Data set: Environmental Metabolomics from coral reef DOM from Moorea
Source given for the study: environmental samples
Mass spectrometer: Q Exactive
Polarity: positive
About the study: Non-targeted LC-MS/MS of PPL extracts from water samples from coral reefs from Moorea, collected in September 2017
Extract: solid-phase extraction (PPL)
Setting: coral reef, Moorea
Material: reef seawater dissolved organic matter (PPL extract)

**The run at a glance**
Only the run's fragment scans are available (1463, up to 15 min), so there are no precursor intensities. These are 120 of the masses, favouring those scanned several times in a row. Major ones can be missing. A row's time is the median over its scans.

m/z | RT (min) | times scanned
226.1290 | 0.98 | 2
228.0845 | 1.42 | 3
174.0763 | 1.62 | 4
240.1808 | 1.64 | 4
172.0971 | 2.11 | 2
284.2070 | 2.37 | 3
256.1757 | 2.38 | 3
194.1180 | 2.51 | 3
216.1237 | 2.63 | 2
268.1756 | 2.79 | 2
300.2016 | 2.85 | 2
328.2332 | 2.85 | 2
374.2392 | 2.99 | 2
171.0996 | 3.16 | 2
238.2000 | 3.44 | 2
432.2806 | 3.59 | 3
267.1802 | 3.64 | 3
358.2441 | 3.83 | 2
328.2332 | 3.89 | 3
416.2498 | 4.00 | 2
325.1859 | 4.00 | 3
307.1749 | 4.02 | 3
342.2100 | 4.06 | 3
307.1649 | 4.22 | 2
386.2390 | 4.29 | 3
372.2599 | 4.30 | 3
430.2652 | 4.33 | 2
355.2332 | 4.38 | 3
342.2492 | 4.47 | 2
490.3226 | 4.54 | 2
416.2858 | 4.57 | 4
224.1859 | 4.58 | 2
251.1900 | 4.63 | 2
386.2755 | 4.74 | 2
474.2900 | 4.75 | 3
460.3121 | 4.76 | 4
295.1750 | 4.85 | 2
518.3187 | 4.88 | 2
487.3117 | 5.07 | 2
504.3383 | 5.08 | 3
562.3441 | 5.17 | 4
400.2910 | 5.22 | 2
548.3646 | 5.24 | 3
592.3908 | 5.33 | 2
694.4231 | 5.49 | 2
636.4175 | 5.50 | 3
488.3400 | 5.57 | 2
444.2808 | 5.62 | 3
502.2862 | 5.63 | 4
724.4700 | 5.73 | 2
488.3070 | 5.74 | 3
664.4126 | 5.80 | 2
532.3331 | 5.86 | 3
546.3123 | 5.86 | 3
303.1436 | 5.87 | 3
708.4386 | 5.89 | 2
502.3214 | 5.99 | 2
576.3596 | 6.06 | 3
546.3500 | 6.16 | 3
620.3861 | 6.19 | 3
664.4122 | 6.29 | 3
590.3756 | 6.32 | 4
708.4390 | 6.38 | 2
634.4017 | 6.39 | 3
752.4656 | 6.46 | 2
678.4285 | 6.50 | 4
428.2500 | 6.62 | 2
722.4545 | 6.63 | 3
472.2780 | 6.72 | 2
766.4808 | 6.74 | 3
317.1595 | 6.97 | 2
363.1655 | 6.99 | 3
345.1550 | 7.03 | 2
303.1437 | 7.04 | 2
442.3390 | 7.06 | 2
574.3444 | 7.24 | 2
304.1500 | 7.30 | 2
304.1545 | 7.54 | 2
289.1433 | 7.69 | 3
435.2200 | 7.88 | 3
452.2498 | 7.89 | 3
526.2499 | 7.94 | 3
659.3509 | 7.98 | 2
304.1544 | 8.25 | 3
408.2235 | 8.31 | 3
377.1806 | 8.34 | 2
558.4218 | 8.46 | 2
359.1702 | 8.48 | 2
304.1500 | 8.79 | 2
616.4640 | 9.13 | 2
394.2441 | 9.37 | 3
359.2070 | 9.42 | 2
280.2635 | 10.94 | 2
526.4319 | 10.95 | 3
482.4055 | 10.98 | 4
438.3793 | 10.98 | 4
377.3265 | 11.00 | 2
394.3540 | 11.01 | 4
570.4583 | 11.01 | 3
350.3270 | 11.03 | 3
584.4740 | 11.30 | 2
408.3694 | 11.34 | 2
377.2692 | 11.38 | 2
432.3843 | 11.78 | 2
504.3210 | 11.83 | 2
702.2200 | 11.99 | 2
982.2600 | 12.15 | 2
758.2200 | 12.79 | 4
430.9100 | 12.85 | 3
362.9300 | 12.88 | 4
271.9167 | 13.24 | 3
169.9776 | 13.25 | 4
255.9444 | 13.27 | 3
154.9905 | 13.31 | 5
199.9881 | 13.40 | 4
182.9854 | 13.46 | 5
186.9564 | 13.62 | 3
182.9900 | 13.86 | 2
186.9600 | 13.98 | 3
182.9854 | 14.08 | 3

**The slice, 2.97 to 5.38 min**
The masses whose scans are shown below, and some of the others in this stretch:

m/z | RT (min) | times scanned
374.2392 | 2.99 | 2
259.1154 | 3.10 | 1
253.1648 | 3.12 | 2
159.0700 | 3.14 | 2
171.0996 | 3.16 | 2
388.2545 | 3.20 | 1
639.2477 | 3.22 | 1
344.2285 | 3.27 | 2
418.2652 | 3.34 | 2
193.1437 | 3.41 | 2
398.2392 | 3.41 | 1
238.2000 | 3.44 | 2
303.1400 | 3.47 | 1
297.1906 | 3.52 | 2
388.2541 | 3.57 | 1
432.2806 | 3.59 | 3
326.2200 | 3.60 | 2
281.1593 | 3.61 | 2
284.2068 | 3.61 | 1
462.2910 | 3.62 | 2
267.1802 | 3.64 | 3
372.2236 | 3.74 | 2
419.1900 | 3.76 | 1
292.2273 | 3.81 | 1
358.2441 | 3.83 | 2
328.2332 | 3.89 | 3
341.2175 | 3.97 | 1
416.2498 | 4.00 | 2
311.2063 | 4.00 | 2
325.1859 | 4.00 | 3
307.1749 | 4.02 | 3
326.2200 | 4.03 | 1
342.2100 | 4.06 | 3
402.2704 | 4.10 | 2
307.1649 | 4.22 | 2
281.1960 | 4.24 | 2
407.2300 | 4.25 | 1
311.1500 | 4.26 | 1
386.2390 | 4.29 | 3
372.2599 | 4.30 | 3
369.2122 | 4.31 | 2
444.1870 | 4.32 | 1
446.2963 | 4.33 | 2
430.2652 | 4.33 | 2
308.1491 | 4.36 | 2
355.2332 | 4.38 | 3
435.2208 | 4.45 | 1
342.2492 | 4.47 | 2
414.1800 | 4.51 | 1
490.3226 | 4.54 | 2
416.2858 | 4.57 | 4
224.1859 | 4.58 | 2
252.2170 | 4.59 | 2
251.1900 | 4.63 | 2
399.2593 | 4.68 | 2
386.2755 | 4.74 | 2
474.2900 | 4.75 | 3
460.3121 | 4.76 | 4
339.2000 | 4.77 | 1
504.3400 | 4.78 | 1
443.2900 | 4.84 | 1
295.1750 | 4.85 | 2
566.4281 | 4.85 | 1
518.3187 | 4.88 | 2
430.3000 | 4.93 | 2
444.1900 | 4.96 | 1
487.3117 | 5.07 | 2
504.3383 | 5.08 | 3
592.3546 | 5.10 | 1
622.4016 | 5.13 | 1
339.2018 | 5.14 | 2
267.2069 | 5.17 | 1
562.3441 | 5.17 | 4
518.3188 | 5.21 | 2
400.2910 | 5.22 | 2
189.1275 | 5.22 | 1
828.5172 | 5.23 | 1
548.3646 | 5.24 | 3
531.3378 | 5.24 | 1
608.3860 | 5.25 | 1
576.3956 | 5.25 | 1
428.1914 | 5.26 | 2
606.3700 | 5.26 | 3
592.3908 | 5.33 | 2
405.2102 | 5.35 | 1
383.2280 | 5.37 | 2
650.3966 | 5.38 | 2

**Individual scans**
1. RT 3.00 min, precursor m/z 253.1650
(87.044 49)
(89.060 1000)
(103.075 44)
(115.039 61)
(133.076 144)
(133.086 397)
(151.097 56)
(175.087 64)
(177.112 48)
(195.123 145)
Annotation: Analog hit: Tetraethyleneglycol monobutyl ether | CCCCOCCOCCOCCOCCO | [M+H]+ | delta +1.9793 | +O -CH2. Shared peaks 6, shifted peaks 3. Likely C11H24O6, observed as [M+H]+. The formula is firmer than the structure.
Peak formulas, by exact mass:
m/z 87.044 C4H7O2+
m/z 89.060 C4H9O2+
m/z 103.075 C5H11O2+
m/z 151.097 C6H15O4+
m/z 177.112 C8H17O4+ loss of C3H8O2
m/z 195.123 C8H19O5+ loss of C3H6O

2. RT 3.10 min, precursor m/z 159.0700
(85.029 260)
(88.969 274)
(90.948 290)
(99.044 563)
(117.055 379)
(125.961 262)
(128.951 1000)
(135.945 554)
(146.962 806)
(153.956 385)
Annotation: Reads as inorganic or metal-containing ion. This scan alone may not settle the call.

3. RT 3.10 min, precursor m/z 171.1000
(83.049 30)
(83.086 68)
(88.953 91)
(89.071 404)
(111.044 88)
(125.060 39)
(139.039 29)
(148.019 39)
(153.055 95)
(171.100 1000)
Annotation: Small ions: 125.060 C7H9O2+, 111.044 C6H7O2+, 83.086 C6H11+, 83.049 C5H7O+.

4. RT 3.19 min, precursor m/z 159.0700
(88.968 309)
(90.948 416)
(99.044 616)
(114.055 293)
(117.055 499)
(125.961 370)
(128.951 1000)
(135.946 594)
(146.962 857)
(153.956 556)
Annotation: Reads as inorganic or metal-containing ion. This scan alone may not settle the call.

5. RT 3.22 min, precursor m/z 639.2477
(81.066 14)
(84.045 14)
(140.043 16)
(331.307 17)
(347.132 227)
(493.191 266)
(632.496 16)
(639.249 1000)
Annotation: Best ion formula, uncertain: C25H44NaO17+.
Peak formulas, by exact mass:
m/z 347.132 C13H24NaO9+
m/z 493.191 C19H34NaO13+
m/z 639.249 C25H44NaO17+ precursor
Chance of each structure for C25H44O17 [M+Na]+:
0.10 COC1OC(C)C(OC2OC(C)C(O)C(O)C2OC2OC(C)C(O)C(O)C2O)C(O)C1OC1OC(C)C(O)C(O)C1O
0.07 COC1OC(C)C(O)C(O)C1OC1OC(C)C(O)C(O)C1OC1OC(C)C(O)C(O)C1OC1OC(C)C(O)C(O)C1O
0.06 COC1OC(C)C(O)C(OC2OC(C)C(O)C(OC)C2OC2OC(C)C(O)C(O)C2O)C1OC1OCC(O)C(O)C1O
0.77 something else

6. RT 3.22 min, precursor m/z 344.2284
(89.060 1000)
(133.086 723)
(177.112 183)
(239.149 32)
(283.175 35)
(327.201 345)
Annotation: heptaethylene glycol, OCCOCCOCCOCCOCCOCCOCCO; C14H30O8, [M+NH4]+. No standard was run. Class: Organooxygen compounds.
Peak formulas, by exact mass:
m/z 89.060 C4H9O2+
m/z 177.112 C8H17O4+
m/z 327.201 C14H31O8+ loss of NH3
Chance of each structure for C14H30O8 [M+NH4]+:
0.96 heptaethylene glycol, OCCOCCOCCOCCOCCOCCOCCO
0.04 something else

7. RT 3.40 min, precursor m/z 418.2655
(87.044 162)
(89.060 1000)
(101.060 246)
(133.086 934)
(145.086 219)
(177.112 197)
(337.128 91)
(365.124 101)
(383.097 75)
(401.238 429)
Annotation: Likely formula C17H36O10 ([M+NH4]+, ion C17H40NO10+).
Peak formulas, by exact mass:
m/z 87.044 C4H7O2+
m/z 89.060 C4H9O2+
m/z 101.060 C5H9O2+
m/z 145.086 C7H13O3+
m/z 177.112 C8H17O4+
m/z 401.238 C17H37O10+ loss of NH3

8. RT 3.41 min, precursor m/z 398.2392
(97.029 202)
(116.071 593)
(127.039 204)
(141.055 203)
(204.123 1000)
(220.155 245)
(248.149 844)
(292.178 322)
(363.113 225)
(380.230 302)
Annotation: Likely formula C17H35NO9 ([M+H]+, ion C17H36NO9+).
Peak formulas, by exact mass:
m/z 97.029 C5H5O2+
m/z 116.071 C5H10NO2+
m/z 127.039 C6H7O3+
m/z 141.055 C7H9O3+
m/z 204.123 C9H18NO4+
m/z 220.155 C10H22NO4+
m/z 248.149 C11H22NO5+
Chance of each structure for C17H35NO9 [M+H]+:
0.12 O=CN(CCOCCOCCOCCO)CCOCCOCCOCCO (in silico)
0.88 something else

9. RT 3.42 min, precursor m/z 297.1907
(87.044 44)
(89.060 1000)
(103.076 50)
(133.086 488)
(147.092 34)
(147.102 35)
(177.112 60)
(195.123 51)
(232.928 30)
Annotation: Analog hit: Tetraethyleneglycol monobutyl ether | CCCCOCCOCCOCCOCCO | [M+H]+ | delta +46.0055 | +CH2O2. 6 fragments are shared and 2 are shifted. That gives C13H28O7 ([M+H]+). The scaffold is a hypothesis.
Peak formulas, by exact mass:
m/z 87.044 C4H7O2+
m/z 89.060 C4H9O2+
m/z 103.076 C5H11O2+
m/z 147.102 C7H15O3+
m/z 177.112 C8H17O4+
m/z 195.123 C8H19O5+

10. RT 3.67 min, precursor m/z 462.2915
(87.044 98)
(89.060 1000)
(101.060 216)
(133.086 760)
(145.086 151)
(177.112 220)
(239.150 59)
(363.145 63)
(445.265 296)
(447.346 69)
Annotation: Likely formula C19H40O11 ([M+NH4]+, ion C19H44NO11+).
Peak formulas, by exact mass:
m/z 87.044 C4H7O2+
m/z 89.060 C4H9O2+
m/z 101.060 C5H9O2+
m/z 145.086 C7H13O3+
m/z 177.112 C8H17O4+
m/z 239.150 C10H23O6+
m/z 445.265 C19H41O11+ loss of NH3

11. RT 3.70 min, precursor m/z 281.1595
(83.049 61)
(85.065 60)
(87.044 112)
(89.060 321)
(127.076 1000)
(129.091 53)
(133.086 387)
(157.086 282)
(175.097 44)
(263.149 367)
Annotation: Composition C12H25O7+; not identified further.
Peak formulas, by exact mass:
m/z 83.049 C5H7O+
m/z 85.065 C5H9O+
m/z 87.044 C4H7O2+
m/z 89.060 C4H9O2+
m/z 127.076 C7H11O2+
m/z 129.091 C7H13O2+
m/z 175.097 C8H15O4+
m/z 263.149 C12H23O6+ loss of H2O

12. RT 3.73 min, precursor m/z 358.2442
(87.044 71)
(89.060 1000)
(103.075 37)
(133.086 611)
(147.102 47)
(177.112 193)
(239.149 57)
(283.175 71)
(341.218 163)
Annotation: Likely formula C15H32O8 ([M+NH4]+, ion C15H36NO8+). Class: Organooxygen compounds.
Peak formulas, by exact mass:
m/z 87.044 C4H7O2+
m/z 89.060 C4H9O2+
m/z 147.102 C7H15O3+
m/z 177.112 C8H17O4+
m/z 239.149 C10H23O6+
m/z 283.175 C12H27O7+ loss of C3H9NO
m/z 341.218 C15H33O8+ loss of NH3

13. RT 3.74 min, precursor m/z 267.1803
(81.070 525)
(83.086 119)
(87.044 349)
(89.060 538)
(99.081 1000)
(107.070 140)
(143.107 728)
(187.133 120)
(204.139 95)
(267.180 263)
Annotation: Likely formula C12H26O6 ([M+H]+, ion C12H27O6+). Class: Organooxygen compounds.
Peak formulas, by exact mass:
m/z 81.070 C6H9+
m/z 83.086 C6H11+
m/z 87.044 C4H7O2+
m/z 89.060 C4H9O2+
m/z 99.081 C6H11O+
m/z 107.070 C4H11O3+
m/z 143.107 C8H15O2+
m/z 187.133 C10H19O3+
m/z 267.180 C12H27O6+ precursor

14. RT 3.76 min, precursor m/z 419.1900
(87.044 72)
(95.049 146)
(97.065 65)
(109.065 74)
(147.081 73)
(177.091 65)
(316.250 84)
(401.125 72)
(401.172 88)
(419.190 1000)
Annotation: Best ion formula, uncertain: C17H32NaO10+. Another ion of the same compound would help confirm this.
Peak formulas, by exact mass:
m/z 87.044 C4H7O2+
m/z 95.049 C6H7O+
m/z 97.065 C6H9O+
m/z 109.065 C7H9O+
m/z 147.081 C10H11O+
m/z 177.091 C11H13O2+
m/z 419.190 C17H32NaO10+ precursor

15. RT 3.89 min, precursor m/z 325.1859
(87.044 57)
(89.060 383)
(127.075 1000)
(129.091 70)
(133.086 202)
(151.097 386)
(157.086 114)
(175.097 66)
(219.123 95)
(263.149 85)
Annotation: Likely formula C14H28O8 ([M+H]+, ion C14H29O8+).
Peak formulas, by exact mass:
m/z 87.044 C4H7O2+
m/z 89.060 C4H9O2+
m/z 127.075 C7H11O2+
m/z 129.091 C7H13O2+
m/z 151.097 C6H15O4+
m/z 157.086 C8H13O3+
m/z 175.097 C8H15O4+
m/z 219.123 C10H19O5+
m/z 263.149 C12H23O6+ loss of C2H6O2

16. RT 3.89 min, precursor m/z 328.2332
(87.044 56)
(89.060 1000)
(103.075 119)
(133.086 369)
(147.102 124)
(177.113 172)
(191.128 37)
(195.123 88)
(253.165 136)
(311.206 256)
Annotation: Likely formula C14H30O7 ([M+NH4]+, ion C14H34NO7+). Class: Organooxygen compounds.
Peak formulas, by exact mass:
m/z 87.044 C4H7O2+
m/z 89.060 C4H9O2+
m/z 103.075 C5H11O2+
m/z 147.102 C7H15O3+
m/z 177.113 C8H17O4+
m/z 195.123 C8H19O5+
m/z 253.165 C11H25O6+ loss of C3H9NO
m/z 311.206 C14H31O7+ loss of NH3
Chance of each structure for C14H30O7 [M+NH4]+:
0.10 OCCCOCCOCCOCCOCCOCCCO
0.05 OCCCOCCCOCCOCCOCCOCCO (in silico)
0.04 CC(O)COC(C)COCCOCCOCCOCCO (in silico)
0.81 something else

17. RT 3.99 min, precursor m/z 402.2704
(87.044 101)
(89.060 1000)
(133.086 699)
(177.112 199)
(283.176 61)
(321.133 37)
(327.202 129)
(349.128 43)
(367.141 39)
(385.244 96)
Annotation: Likely formula C17H36O9 ([M+NH4]+, ion C17H40NO9+). Class: Organooxygen compounds.
Peak formulas, by exact mass:
m/z 87.044 C4H7O2+
m/z 89.060 C4H9O2+
m/z 177.112 C8H17O4+
m/z 283.176 C12H27O7+
m/z 327.202 C14H31O8+ loss of C3H9NO
m/z 385.244 C17H37O9+ loss of NH3

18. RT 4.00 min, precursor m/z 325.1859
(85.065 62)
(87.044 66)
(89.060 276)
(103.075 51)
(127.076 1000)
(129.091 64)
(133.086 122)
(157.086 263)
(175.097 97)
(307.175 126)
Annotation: Composition C14H29O8+; not identified further.
Peak formulas, by exact mass:
m/z 85.065 C5H9O+
m/z 87.044 C4H7O2+
m/z 89.060 C4H9O2+
m/z 103.075 C5H11O2+
m/z 127.076 C7H11O2+
m/z 129.091 C7H13O2+
m/z 157.086 C8H13O3+
m/z 175.097 C8H15O4+
m/z 307.175 C14H27O7+ loss of H2O

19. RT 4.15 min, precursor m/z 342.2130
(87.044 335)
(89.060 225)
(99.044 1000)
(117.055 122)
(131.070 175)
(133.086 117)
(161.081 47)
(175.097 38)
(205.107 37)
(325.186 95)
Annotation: Likely formula C14H28O8 ([M+NH4]+, ion C14H32NO8+).
Peak formulas, by exact mass:
m/z 87.044 C4H7O2+
m/z 89.060 C4H9O2+
m/z 99.044 C5H7O2+
m/z 117.055 C5H9O3+
m/z 131.070 C6H11O3+
m/z 161.081 C7H13O4+
m/z 325.186 C14H29O8+ loss of NH3
Chance of each structure for C14H28O8 [M+NH4]+:
0.23 COC(=O)CCOCCOCCOCCOCCOCCO
0.77 something else

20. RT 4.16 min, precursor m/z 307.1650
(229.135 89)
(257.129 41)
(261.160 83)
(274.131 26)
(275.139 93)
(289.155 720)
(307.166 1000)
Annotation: Likely formula C16H22N2O4 ([M+H]+, ion C16H23N2O4+).
Peak formulas, by exact mass:
m/z 257.129 C15H17N2O2+
m/z 261.160 C15H21N2O2+ loss of CH2O2
m/z 275.139 C15H19N2O3+ loss of CH4O
m/z 289.155 C16H21N2O3+ loss of H2O
m/z 307.166 C16H23N2O4+ precursor

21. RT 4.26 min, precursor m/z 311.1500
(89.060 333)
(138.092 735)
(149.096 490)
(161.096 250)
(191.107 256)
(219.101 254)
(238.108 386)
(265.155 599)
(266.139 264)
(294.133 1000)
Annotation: Neutral losses: C6H10O5 to 149.096. Small ions: 149.096 C10H13O+, 138.092 C8H12NO+, 89.060 C4H9O2+. Possible markers: 89.060 (polyethylene glycol unit).

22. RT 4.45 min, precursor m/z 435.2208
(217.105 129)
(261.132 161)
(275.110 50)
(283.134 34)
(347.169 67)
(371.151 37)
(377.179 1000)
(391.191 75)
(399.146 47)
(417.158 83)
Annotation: Tentative formulas, best first: C24H35O5S+ 0.63. Top candidate: [M+H]+ of C24H34O5S. Under C24H35O5S+: fragments: 377.179 C21H29O4S+, 347.169 C20H27O3S+, 275.110 C16H19O2S+, 261.132 C16H21OS+, 217.105 C14H17S+.

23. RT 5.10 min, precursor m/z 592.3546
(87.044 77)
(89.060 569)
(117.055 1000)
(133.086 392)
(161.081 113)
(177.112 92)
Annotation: Likely COC(=O)COCCOCCOCCOCCOCCOCCOCCOCCOCCOCCOCCO (C25H50O14, [M+NH4]+). Class: Carboxylic acids and derivatives.
Peak formulas, by exact mass:
m/z 87.044 C4H7O2+
m/z 89.060 C4H9O2+
m/z 117.055 C5H9O3+
m/z 161.081 C7H13O4+
m/z 177.112 C8H17O4+
Chance of each structure for C25H50O14 [M+NH4]+:
0.74 COC(=O)COCCOCCOCCOCCOCCOCCOCCOCCOCCOCCOCCO
0.26 something else

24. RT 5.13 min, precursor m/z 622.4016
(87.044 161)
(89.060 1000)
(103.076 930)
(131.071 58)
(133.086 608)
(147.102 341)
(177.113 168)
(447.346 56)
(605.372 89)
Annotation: [M+NH4]+ of C27H56O14; best candidate, uncertain: COCCOCCOCCOCCOCCOCCOCCOCCOCCOCCOCCOCCOCCO. Class: Organooxygen compounds.
Peak formulas, by exact mass:
m/z 87.044 C4H7O2+
m/z 89.060 C4H9O2+
m/z 103.076 C5H11O2+
m/z 131.071 C6H11O3+
m/z 147.102 C7H15O3+
m/z 177.113 C8H17O4+
Chance of each structure for C27H56O14 [M+NH4]+:
0.64 COCCOCCOCCOCCOCCOCCOCCOCCOCCOCCOCCOCCOCCO
0.36 something else

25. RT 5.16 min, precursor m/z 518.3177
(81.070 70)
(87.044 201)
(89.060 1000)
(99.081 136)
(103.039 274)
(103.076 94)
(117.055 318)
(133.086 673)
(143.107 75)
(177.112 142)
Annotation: Likely formula C22H44O12 ([M+NH4]+, ion C22H48NO12+).
Peak formulas, by exact mass:
m/z 81.070 C6H9+
m/z 87.044 C4H7O2+
m/z 89.060 C4H9O2+
m/z 99.081 C6H11O+
m/z 103.039 C4H7O3+
m/z 103.076 C5H11O2+
m/z 117.055 C5H9O3+
m/z 143.107 C8H15O2+
m/z 177.112 C8H17O4+

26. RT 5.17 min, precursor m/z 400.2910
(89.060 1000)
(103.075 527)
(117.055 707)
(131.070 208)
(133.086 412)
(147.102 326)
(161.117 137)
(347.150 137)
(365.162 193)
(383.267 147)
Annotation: Likely formula C18H38O8 ([M+NH4]+, ion C18H42NO8+). Class: Organooxygen compounds.
Peak formulas, by exact mass:
m/z 89.060 C4H9O2+
m/z 103.075 C5H11O2+
m/z 117.055 C5H9O3+
m/z 131.070 C6H11O3+
m/z 147.102 C7H15O3+
m/z 161.117 C8H17O3+

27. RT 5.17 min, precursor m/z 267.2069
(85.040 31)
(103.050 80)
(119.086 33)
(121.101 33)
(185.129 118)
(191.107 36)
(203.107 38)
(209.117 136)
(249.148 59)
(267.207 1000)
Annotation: Best ion formula, uncertain: C15H27N2O2+. The call may need more than this one scan.
Peak formulas, by exact mass:
m/z 85.040 C3H5N2O+
m/z 103.050 C3H7N2O2+
m/z 119.086 C9H11+
m/z 121.101 C9H13+
m/z 185.129 C9H17N2O2+ loss of C6H10
m/z 267.207 C15H27N2O2+ precursor

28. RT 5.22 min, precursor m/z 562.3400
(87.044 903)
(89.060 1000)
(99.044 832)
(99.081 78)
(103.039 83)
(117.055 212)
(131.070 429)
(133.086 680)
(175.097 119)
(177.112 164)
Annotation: Tentative formulas, best first: C28H52NO8S+ 0.39. Small ions: 131.070 C6H11O3+, 117.055 C5H9O3+, 103.039 C4H7O3+, 99.081 C6H11O+, 99.044 C5H7O2+, 89.060 C4H9O2+, 87.044 C4H7O2+. Possible markers: 89.060 (polyethylene glycol unit).

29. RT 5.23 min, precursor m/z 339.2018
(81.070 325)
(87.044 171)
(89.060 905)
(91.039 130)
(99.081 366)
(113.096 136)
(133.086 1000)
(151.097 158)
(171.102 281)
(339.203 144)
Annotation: Likely formula C15H30O8 ([M+H]+, ion C15H31O8+).
Peak formulas, by exact mass:
m/z 81.070 C6H9+
m/z 87.044 C4H7O2+
m/z 89.060 C4H9O2+
m/z 91.039 C3H7O3+
m/z 99.081 C6H11O+
m/z 113.096 C7H13O+
m/z 151.097 C6H15O4+
m/z 171.102 C9H15O3+
m/z 339.203 C15H31O8+ precursor

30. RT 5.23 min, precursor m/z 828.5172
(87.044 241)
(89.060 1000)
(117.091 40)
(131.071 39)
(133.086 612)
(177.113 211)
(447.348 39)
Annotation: [M+NH4]+ of C36H74O19; best candidate, uncertain: OCCOCCOCCOCCOCCOCCOCCOCCOCCOCCOCCOCCOCCOCCOCCOCCOCCOCCO. Class: Organooxygen compounds.
Peak formulas, by exact mass:
m/z 87.044 C4H7O2+
m/z 89.060 C4H9O2+
m/z 117.091 C6H13O2+
m/z 177.113 C8H17O4+
Chance of each structure for C36H74O19 [M+NH4]+:
0.70 OCCOCCOCCOCCOCCOCCOCCOCCOCCOCCOCCOCCOCCOCCOCCOCCOCCOCCO
0.30 something else

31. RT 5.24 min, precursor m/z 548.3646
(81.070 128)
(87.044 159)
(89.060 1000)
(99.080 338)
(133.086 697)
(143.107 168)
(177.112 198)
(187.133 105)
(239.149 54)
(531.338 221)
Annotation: Likely formula C24H50O12 ([M+NH4]+, ion C24H54NO12+). Class: Organooxygen compounds.
Peak formulas, by exact mass:
m/z 81.070 C6H9+
m/z 87.044 C4H7O2+
m/z 89.060 C4H9O2+
m/z 99.080 C6H11O+
m/z 143.107 C8H15O2+
m/z 177.112 C8H17O4+
m/z 187.133 C10H19O3+
m/z 239.149 C10H23O6+
m/z 531.338 C24H51O12+ loss of NH3

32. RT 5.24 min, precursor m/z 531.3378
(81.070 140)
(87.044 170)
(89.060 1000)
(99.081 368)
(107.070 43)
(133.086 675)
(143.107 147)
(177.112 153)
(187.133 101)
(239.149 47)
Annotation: Elutes with scan 31, and the two masses fit one molecule, C24H50O12, as [M+NH4]+ there and [M+H]+ here. The ion is then C24H51O12+.
Peak formulas, by exact mass:
m/z 81.070 C6H9+
m/z 87.044 C4H7O2+
m/z 89.060 C4H9O2+
m/z 99.081 C6H11O+
m/z 107.070 C4H11O3+
m/z 143.107 C8H15O2+
m/z 177.112 C8H17O4+
m/z 187.133 C10H19O3+
m/z 239.149 C10H23O6+
Chance of each structure for C24H50O12 [M+H]+:
0.12 CCC(COCCOCCOCCO)(COCCOCCOCCO)COCCOCCOCCO
0.05 OCCOCCOCCOCCOCCOCCCCC(O)COCCOCCOCCOCCO (in silico)
0.83 something else

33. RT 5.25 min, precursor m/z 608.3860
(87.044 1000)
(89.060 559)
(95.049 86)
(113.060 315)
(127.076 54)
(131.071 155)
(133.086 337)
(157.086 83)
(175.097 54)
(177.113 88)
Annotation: Likely HO-PEG13-OH, OCCOCCOCCOCCOCCOCCOCCOCCOCCOCCOCCOCCOCCO (C26H54O14, [M+NH4]+). Class: Organooxygen compounds.
Peak formulas, by exact mass:
m/z 87.044 C4H7O2+
m/z 89.060 C4H9O2+
m/z 95.049 C6H7O+
m/z 113.060 C6H9O2+
m/z 127.076 C7H11O2+
m/z 131.071 C6H11O3+
m/z 157.086 C8H13O3+
m/z 175.097 C8H15O4+
m/z 177.113 C8H17O4+
Chance of each structure for C26H54O14 [M+NH4]+:
0.79 HO-PEG13-OH, OCCOCCOCCOCCOCCOCCOCCOCCOCCOCCOCCOCCOCCO
0.21 something else

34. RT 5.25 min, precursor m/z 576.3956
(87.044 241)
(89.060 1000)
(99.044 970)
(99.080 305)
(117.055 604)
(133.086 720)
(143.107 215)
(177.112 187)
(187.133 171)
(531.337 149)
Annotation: Likely formula C26H54O12 ([M+NH4]+, ion C26H58NO12+).
Peak formulas, by exact mass:
m/z 87.044 C4H7O2+
m/z 89.060 C4H9O2+
m/z 99.044 C5H7O2+
m/z 99.080 C6H11O+
m/z 117.055 C5H9O3+
m/z 143.107 C8H15O2+
m/z 177.112 C8H17O4+
m/z 187.133 C10H19O3+
m/z 531.337 C24H51O12+ loss of C2H7N
Chance of each structure for C26H54O12 [M+NH4]+:
0.10 CCCCOCCOCCOCCOCCOCCOCCOCCOCCOCCOCCOCCO
0.90 something else

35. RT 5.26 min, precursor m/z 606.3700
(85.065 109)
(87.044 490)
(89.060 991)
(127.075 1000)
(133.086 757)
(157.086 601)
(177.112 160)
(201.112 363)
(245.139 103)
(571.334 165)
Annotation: Likely formula C26H52O14 ([M+NH4]+, ion C26H56NO14+).
Peak formulas, by exact mass:
m/z 85.065 C5H9O+
m/z 87.044 C4H7O2+
m/z 89.060 C4H9O2+
m/z 127.075 C7H11O2+
m/z 157.086 C8H13O3+
m/z 177.112 C8H17O4+
m/z 201.112 C10H17O4+
m/z 245.139 C12H21O5+
m/z 571.334 C26H51O13+ loss of H2O + NH3

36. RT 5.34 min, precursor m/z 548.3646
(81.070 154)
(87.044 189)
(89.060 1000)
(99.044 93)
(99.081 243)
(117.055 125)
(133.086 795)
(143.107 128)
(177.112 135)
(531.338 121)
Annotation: Likely formula C24H50O12 ([M+NH4]+, ion C24H54NO12+).
Peak formulas, by exact mass:
m/z 81.070 C6H9+
m/z 87.044 C4H7O2+
m/z 89.060 C4H9O2+
m/z 99.044 C5H7O2+
m/z 99.081 C6H11O+
m/z 117.055 C5H9O3+
m/z 143.107 C8H15O2+
m/z 177.112 C8H17O4+
m/z 531.338 C24H51O12+ loss of NH3

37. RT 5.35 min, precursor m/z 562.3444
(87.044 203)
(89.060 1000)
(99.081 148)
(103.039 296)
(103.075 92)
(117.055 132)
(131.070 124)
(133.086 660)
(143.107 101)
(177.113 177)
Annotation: Likely formula C24H48O13 ([M+NH4]+, ion C24H52NO13+).
Peak formulas, by exact mass:
m/z 87.044 C4H7O2+
m/z 89.060 C4H9O2+
m/z 99.081 C6H11O+
m/z 103.039 C4H7O3+
m/z 103.075 C5H11O2+
m/z 117.055 C5H9O3+
m/z 131.070 C6H11O3+
m/z 143.107 C8H15O2+
m/z 177.113 C8H17O4+

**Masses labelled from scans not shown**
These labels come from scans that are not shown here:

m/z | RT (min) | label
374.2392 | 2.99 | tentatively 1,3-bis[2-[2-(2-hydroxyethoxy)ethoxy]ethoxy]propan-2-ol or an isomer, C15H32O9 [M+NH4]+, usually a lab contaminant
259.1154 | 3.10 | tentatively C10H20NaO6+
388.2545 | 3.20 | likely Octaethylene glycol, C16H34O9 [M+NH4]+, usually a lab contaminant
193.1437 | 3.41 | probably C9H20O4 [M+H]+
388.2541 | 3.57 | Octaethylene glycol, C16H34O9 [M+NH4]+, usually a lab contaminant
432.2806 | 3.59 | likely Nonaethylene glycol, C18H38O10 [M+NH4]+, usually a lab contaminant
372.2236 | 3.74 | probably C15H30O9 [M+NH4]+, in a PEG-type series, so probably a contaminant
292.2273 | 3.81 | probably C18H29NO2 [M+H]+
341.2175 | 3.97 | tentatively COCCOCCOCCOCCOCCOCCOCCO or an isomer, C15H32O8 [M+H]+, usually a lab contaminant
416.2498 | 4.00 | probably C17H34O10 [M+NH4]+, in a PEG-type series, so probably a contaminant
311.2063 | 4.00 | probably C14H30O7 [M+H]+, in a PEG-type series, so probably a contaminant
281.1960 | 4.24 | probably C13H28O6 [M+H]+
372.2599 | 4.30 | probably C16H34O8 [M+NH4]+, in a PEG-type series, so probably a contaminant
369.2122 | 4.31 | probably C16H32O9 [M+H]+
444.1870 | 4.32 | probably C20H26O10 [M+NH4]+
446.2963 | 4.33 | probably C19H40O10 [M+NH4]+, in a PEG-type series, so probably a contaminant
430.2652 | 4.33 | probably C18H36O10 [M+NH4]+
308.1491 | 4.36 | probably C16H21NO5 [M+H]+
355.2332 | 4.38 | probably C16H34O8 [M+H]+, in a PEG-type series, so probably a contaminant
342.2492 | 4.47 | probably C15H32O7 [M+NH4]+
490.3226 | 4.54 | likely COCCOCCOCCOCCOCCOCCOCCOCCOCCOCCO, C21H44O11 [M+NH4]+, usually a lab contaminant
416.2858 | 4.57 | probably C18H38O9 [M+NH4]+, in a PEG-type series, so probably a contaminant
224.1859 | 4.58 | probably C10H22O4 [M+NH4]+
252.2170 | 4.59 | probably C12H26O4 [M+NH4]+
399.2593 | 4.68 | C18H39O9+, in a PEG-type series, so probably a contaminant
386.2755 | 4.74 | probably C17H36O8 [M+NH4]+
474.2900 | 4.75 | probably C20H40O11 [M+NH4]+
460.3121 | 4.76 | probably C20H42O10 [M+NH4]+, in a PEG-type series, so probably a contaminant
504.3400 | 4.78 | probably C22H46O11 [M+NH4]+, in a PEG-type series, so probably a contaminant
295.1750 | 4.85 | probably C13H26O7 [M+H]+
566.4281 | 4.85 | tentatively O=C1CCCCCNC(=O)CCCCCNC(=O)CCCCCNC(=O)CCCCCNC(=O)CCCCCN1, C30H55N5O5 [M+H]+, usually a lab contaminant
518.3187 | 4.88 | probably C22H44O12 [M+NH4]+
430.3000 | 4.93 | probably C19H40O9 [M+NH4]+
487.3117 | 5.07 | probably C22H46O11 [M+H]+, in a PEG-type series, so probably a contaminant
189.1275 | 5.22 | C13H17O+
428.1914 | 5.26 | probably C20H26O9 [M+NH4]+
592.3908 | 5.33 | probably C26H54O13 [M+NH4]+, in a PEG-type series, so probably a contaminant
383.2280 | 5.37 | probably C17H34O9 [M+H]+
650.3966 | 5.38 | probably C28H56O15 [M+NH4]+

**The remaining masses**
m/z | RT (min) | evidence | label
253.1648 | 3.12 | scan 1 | probably C11H24O6 [M+H]+
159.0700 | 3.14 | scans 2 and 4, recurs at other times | probably an inorganic or metal-containing ion (perhaps background, or a peak's tail)
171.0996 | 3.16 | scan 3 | no label
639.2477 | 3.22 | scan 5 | tentatively C25H44NaO17+
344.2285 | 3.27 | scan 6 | heptaethylene glycol, C14H30O8 [M+NH4]+, usually a lab contaminant
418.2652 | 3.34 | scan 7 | probably C17H36O10 [M+NH4]+, in a PEG-type series, so probably a contaminant
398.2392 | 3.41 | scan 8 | probably C17H35NO9 [M+H]+
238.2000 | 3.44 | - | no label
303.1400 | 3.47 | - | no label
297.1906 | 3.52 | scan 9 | probably C13H28O7 [M+H]+
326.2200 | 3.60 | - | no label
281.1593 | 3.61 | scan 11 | C12H25O7+
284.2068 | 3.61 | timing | probably [M+NH4]+ of the molecule that gives 267.1802 (C12H26O6), in a PEG-type series, so probably a contaminant
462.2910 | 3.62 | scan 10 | probably C19H40O11 [M+NH4]+, in a PEG-type series, so probably a contaminant
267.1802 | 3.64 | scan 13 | probably C12H26O6 [M+H]+, in a PEG-type series, so probably a contaminant
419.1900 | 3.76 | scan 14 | tentatively C17H32NaO10+
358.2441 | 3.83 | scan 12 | probably C15H32O8 [M+NH4]+, in a PEG-type series, so probably a contaminant
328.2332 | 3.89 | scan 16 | probably C14H30O7 [M+NH4]+, in a PEG-type series, so probably a contaminant
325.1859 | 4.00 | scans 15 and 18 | probably C14H28O8 [M+H]+
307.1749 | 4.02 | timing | probably [M+H-H2O]+ of the molecule that gives 325.1859 (C14H28O8)
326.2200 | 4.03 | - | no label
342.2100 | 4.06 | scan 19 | probably C14H28O8 [M+NH4]+
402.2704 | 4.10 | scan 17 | probably C17H36O9 [M+NH4]+, in a PEG-type series, so probably a contaminant
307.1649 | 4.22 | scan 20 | probably C16H22N2O4 [M+H]+
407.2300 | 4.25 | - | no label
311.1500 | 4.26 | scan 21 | no label
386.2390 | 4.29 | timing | probably [M+NH4]+ of the molecule that gives 369.2122 (C16H32O9)
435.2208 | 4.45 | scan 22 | no label
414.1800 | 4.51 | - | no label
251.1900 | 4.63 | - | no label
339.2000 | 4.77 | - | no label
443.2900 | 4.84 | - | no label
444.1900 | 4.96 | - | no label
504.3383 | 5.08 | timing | probably [M+NH4]+ of the molecule that gives 487.3117 (C22H46O11), in a PEG-type series, so probably a contaminant
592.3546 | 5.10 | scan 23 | likely COC(=O)COCCOCCOCCOCCOCCOCCOCCOCCOCCOCCOCCO, C25H50O14 [M+NH4]+, usually a lab contaminant
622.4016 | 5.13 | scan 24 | tentatively COCCOCCOCCOCCOCCOCCOCCOCCOCCOCCOCCOCCOCCO, C27H56O14 [M+NH4]+, usually a lab contaminant
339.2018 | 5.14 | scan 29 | probably C15H30O8 [M+H]+
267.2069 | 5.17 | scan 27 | tentatively C15H27N2O2+
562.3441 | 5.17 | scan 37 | probably C24H48O13 [M+NH4]+
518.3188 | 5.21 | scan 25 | probably C22H44O12 [M+NH4]+
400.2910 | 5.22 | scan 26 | probably C18H38O8 [M+NH4]+
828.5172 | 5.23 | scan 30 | tentatively OCCOCCOCCOCCOCCOCCOCCOCCOCCOCCOCCOCCOCCOCCOCCOCCOCCOCCO, C36H74O19 [M+NH4]+, usually a lab contaminant
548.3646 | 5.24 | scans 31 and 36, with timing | probably [M+NH4]+ of the molecule that gives 531.3378 (C24H50O12), in a PEG-type series, so probably a contaminant
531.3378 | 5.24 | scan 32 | probably C24H50O12 [M+H]+, in a PEG-type series, so probably a contaminant
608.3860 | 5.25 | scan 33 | likely HO-PEG13-OH, C26H54O14 [M+NH4]+, usually a lab contaminant
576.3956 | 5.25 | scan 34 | probably C26H54O12 [M+NH4]+
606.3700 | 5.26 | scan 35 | probably C26H52O14 [M+NH4]+
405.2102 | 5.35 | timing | probably [M+Na]+ of the molecule that gives 383.2280 (C17H34O9)

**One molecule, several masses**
- At 3.64 min, 2 masses probably come from one molecule, C12H26O6, in a PEG-type series, so probably a contaminant: 267.1802 [M+H]+ and 284.2068 [M+NH4]+.
- At 4.00 min, 2 masses probably come from one molecule, C14H28O8: 325.1859 [M+H]+ and 307.1749 [M+H-H2O]+.
- At 4.31 min, 2 masses probably come from one molecule, C16H32O9: 369.2122 [M+H]+ and 386.2390 [M+NH4]+.
- At 5.07 min, 2 masses probably come from one molecule, C22H46O11, in a PEG-type series, so probably a contaminant: 487.3117 [M+H]+ and 504.3383 [M+NH4]+.
- At 5.24 min, 2 masses probably come from one molecule, C24H50O12, in a PEG-type series, so probably a contaminant: 531.3378 [M+H]+ and 548.3646 [M+NH4]+.
- At 5.37 min, 2 masses probably come from one molecule, C17H34O9: 383.2280 [M+H]+ and 405.2102 [M+Na]+.